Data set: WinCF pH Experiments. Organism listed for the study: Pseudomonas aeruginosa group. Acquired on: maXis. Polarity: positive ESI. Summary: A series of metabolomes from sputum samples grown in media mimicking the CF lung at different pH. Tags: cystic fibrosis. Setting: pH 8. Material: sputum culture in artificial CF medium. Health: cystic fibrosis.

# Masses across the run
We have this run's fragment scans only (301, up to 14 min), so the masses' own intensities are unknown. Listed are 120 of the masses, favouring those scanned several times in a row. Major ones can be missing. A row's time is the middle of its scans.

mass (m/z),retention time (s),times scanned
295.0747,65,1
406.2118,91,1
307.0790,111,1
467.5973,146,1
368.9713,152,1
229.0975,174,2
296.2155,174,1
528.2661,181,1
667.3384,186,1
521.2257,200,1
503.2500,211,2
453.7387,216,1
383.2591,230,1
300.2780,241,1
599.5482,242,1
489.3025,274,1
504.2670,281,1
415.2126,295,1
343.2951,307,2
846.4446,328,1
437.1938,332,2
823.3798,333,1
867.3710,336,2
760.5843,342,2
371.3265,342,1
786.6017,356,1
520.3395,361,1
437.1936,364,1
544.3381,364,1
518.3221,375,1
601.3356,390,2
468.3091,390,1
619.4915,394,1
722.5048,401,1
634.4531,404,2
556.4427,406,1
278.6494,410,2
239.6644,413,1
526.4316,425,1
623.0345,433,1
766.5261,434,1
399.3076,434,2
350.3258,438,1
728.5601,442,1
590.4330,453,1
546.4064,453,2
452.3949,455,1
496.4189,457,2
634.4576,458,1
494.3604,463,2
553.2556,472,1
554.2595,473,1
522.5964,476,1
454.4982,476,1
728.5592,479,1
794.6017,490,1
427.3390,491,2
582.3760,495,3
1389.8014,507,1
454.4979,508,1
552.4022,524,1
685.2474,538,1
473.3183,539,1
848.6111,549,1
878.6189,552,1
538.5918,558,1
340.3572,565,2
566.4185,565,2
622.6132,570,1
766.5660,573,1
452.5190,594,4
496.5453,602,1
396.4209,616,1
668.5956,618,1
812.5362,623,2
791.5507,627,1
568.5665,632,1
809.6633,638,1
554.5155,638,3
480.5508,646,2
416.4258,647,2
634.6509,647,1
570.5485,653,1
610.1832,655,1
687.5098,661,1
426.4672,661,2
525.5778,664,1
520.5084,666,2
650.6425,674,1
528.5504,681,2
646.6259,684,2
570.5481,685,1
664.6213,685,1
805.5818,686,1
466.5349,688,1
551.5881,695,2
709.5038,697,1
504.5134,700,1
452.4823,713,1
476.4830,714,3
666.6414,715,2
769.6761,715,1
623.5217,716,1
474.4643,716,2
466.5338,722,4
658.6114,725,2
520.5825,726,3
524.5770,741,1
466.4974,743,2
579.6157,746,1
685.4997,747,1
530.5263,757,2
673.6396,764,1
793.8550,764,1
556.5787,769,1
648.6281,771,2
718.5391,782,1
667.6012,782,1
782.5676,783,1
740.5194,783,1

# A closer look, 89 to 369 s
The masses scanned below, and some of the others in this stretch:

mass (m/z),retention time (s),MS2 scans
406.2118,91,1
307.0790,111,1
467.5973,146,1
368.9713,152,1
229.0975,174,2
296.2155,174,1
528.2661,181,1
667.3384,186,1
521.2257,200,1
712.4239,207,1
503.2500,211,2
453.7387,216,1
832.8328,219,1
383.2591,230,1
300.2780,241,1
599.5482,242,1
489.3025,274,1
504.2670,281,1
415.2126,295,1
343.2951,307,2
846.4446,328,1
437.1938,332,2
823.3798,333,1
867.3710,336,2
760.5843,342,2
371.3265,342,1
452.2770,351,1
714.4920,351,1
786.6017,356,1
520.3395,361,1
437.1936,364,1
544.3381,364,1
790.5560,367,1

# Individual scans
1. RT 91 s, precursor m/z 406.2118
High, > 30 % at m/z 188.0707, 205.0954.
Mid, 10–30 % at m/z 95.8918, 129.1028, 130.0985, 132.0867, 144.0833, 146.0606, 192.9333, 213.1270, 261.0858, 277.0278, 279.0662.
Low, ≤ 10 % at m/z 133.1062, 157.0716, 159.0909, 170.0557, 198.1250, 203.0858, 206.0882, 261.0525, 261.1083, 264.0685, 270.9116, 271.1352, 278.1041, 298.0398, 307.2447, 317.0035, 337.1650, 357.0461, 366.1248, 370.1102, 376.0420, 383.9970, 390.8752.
Fragments with one fitting formula: 159.0909 C10H11N2+, 129.1028 C6H13N2O+. Formula: undetermined. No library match.

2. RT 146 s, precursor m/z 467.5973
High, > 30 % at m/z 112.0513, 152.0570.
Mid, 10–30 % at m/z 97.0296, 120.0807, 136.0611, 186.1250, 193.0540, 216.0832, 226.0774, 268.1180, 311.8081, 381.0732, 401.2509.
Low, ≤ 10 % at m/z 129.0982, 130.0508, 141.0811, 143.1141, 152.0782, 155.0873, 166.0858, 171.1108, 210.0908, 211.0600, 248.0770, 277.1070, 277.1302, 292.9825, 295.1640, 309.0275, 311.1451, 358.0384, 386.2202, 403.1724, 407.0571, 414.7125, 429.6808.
Fragments with one fitting formula: 120.0807 C8H10N+. Formula: undetermined. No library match.

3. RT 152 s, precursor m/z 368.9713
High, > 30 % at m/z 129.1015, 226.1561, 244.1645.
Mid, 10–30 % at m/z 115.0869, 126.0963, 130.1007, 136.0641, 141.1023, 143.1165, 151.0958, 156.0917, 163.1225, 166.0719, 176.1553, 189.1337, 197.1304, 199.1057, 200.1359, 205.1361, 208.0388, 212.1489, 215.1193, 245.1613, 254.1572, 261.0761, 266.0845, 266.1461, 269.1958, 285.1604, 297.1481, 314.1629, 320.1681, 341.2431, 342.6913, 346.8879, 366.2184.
Fragments with one fitting formula: 163.1225 C10H15N2+, 115.0869 C5H11N2O+. Formula: undetermined. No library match.

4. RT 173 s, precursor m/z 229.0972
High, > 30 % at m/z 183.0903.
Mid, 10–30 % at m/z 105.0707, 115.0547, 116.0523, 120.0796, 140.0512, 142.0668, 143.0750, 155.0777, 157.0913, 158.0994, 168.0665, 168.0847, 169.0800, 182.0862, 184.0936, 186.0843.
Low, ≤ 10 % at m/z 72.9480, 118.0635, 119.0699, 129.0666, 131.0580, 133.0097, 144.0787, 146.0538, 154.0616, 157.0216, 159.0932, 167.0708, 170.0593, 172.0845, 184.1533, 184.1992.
Likely formula C13H12N2O2 ([M+H]+, ion C13H13N2O2+). Much of the strong signal is not assigned to this ion.

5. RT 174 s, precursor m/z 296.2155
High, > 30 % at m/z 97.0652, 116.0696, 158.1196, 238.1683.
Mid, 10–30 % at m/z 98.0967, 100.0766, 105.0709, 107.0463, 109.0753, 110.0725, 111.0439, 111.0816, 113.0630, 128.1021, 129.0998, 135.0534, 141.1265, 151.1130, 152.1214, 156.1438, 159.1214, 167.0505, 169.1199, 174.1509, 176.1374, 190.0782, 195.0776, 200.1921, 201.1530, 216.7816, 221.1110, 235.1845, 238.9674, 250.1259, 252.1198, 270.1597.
Fragments with one fitting formula: 109.0753 C6H9N2+, 98.0967 C6H12N+. Formula: undetermined. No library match.

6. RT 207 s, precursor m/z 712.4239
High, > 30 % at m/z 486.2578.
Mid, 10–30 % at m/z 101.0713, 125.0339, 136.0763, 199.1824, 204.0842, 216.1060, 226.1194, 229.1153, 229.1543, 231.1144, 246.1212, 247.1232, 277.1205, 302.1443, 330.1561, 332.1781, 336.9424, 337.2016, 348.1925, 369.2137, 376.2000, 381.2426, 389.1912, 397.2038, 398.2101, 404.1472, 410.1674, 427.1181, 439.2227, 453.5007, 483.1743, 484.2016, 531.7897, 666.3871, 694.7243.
Fragments with one fitting formula: 136.0763 C8H10NO+, 125.0339 C5H5N2O2+, 101.0713 C4H9N2O+. Possible markers: 136.0763 (tyrosine immonium). Formula: undetermined. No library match.

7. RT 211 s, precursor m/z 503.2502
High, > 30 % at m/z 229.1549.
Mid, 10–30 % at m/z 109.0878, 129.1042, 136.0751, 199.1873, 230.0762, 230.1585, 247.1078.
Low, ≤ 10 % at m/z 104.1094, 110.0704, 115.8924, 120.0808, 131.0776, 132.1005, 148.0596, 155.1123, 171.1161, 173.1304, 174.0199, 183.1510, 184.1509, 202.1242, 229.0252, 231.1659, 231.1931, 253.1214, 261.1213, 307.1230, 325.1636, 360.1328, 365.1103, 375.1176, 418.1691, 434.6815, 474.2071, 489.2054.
Tentative composition C25H35N4O7+. Estimated probability 0.80.
Assigned peaks:
110.0704 C5H8N3+
120.0808 C8H10N+
136.0751 C8H10NO+
148.0596 C5H10NO4+
171.1161 C13H15+
229.1549 C11H21N2O3+
230.0762 C8H12N3O5+
247.1078 C13H15N2O3+
253.1214 C17H17O2+
261.1213 C14H17N2O3+
307.1230 C10H19N4O7+
365.1103 C15H17N4O7+
375.1176 C18H19N2O7+

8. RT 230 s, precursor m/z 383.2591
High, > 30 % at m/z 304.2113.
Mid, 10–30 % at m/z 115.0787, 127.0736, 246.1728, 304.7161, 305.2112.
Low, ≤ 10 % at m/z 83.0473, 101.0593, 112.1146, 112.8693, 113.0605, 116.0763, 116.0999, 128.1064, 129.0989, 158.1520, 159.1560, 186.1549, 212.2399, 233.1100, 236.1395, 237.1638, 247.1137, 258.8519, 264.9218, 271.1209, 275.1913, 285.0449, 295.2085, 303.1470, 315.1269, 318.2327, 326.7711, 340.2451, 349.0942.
Neutral losses: C6H6 to 305.2112. Fragments with one fitting formula: 113.0605 C6H9O2+. Formula: undetermined. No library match.

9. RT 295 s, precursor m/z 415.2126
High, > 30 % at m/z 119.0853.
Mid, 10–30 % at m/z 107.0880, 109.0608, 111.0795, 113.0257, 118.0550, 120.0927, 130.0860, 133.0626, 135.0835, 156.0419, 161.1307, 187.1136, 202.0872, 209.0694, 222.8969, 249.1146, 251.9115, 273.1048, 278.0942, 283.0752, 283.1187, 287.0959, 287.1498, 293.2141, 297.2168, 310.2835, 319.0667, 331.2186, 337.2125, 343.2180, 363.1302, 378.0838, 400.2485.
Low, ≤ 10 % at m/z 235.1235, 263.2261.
Tentative composition C24H31O6+. This scan alone may not settle the call. Much of the strong signal is not assigned to this ion.

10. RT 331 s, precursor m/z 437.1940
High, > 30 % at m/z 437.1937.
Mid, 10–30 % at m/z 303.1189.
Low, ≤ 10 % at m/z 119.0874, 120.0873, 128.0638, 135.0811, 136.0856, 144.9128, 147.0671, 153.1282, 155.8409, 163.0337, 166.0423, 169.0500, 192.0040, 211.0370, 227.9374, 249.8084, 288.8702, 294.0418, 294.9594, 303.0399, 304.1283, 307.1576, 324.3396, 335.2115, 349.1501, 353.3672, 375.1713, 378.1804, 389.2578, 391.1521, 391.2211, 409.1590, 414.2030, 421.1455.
Tentative composition C24H30NaO6+.

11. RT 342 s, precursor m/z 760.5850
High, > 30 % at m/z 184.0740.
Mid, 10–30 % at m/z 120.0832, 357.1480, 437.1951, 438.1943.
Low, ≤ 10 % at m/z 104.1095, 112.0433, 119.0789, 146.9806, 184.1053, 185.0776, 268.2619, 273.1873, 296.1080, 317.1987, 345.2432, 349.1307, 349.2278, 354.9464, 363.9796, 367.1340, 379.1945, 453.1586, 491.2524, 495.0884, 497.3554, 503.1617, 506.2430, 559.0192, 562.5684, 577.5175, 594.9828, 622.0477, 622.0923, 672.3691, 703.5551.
Likely the lipid PC 34:1 (C42H82NO8P, [M+H]+). Estimated probability 0.74.
Assigned peaks:
184.0740 C5H15NO4P+
268.2619 C17H34NO+
345.2432 C22H33O3+
577.5175 C37H69O4+

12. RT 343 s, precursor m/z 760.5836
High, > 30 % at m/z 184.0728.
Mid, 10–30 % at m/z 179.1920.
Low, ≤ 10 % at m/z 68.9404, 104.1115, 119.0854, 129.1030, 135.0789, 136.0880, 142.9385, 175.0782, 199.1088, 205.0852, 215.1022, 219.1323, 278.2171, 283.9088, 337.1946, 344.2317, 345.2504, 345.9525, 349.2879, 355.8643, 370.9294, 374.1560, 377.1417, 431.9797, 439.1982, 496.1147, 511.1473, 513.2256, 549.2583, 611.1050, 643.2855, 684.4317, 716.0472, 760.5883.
Fragments are those of a phosphatidylcholine. Mass fits PC 34:1, C42H82NO8P, as [M+H]+.
Assigned peaks:
119.0854 C9H11+
184.0728 C5H15NO4P+
199.1088 C7H20O4P+
205.0852 C12H13O3+
760.5883 C42H83NO8P+ precursor

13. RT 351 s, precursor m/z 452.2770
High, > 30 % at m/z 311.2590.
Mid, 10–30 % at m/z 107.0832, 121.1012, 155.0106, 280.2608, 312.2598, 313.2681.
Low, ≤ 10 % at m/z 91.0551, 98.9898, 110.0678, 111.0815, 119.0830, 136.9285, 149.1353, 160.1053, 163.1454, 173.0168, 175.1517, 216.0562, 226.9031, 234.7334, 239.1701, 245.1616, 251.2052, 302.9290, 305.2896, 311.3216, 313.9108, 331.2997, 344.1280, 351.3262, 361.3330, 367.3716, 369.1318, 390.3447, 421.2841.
Lipid: LPE 16:1 (C21H42NO7P, [M+H]+).
Assigned peaks:
91.0551 C7H7+
121.1012 C9H13+
155.0106 C3H8O5P+
311.2590 C19H35O3+

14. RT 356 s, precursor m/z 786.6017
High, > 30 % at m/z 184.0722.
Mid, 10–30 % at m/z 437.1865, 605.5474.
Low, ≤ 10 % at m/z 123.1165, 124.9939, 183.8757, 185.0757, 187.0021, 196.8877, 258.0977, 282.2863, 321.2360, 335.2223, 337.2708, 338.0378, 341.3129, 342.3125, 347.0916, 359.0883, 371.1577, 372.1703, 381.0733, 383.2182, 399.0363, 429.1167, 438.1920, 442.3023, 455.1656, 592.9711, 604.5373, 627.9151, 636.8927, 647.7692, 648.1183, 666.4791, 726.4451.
Lipid: PC 36:2 (C44H84NO8P, [M+H]+).
Assigned peaks:
123.1165 C9H15+
184.0722 C5H15NO4P+
335.2223 C20H31O4+
372.1703 C21H27NO3P+
383.2182 C17H36O7P+
605.5474 C39H73O4+

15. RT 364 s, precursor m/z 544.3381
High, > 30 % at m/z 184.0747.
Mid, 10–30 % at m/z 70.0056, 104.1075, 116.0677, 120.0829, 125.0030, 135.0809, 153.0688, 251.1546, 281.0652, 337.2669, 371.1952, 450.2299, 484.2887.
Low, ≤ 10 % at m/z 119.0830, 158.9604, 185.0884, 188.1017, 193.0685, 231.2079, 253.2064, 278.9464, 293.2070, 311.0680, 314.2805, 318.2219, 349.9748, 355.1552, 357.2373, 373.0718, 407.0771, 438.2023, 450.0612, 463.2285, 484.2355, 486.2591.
LPC 20:4, C28H50NO7P, [M+H]+; lysophosphatidylcholine by its class-specific fragments. Double-bond position and branching are not determined.
Assigned peaks:
104.1075 C5H14NO+
135.0809 C9H11O+
153.0688 C12H9+
184.0747 C12H10NO+
357.2373 C16H38O6P+
486.2591 C24H41NO7P+ (C4H10 lost)

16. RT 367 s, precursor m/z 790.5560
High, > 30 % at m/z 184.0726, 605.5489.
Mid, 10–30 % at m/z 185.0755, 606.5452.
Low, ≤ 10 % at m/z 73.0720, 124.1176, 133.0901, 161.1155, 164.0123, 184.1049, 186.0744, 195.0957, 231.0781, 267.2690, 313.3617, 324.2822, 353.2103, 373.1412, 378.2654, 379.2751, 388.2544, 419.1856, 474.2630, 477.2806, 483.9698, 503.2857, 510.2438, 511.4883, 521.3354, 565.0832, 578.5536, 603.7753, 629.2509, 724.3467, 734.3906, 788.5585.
[M+H]+ of PS 36:1, C42H80NO10P (rule-based lipid annotation).
Assigned peaks:
231.0781 C10H16O4P+
267.2690 C18H35O+
378.2654 C22H36NO4+
474.2630 C23H41NO7P+
477.2806 C20H46O10P+
510.2438 C22H41NO10P+
511.4883 C36H63O+
605.5489 C39H73O4+
606.5452 C38H72NO4+

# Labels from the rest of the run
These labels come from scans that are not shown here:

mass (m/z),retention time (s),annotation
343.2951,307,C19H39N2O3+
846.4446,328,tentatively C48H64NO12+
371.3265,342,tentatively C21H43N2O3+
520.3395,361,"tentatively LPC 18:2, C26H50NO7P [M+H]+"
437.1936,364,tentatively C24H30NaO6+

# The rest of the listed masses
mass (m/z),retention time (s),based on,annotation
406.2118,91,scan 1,unknown
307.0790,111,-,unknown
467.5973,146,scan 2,unknown
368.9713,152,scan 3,unknown
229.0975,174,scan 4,probably C13H12N2O2 [M+H]+ (the spectrum may be mixed)
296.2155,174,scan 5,unknown
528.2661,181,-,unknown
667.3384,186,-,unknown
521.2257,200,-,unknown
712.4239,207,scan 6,unknown
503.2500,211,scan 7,tentatively C25H35N4O7+
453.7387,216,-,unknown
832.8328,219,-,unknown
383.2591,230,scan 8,unknown
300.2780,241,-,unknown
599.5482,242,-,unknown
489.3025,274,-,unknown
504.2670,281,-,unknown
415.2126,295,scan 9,tentatively C24H31O6+ (the spectrum may be mixed)
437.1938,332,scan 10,tentatively C24H30NaO6+
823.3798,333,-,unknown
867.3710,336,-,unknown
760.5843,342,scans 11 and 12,"likely PC 34:1, C42H82NO8P [M+H]+"
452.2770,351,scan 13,"LPE 16:1, C21H42NO7P [M+H]+"
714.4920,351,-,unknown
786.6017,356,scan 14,"PC 36:2, C44H84NO8P [M+H]+"
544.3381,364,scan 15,"LPC 20:4, C28H50NO7P [M+H]+"
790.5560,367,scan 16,"PS 36:1, C42H80NO10P [M+H]+"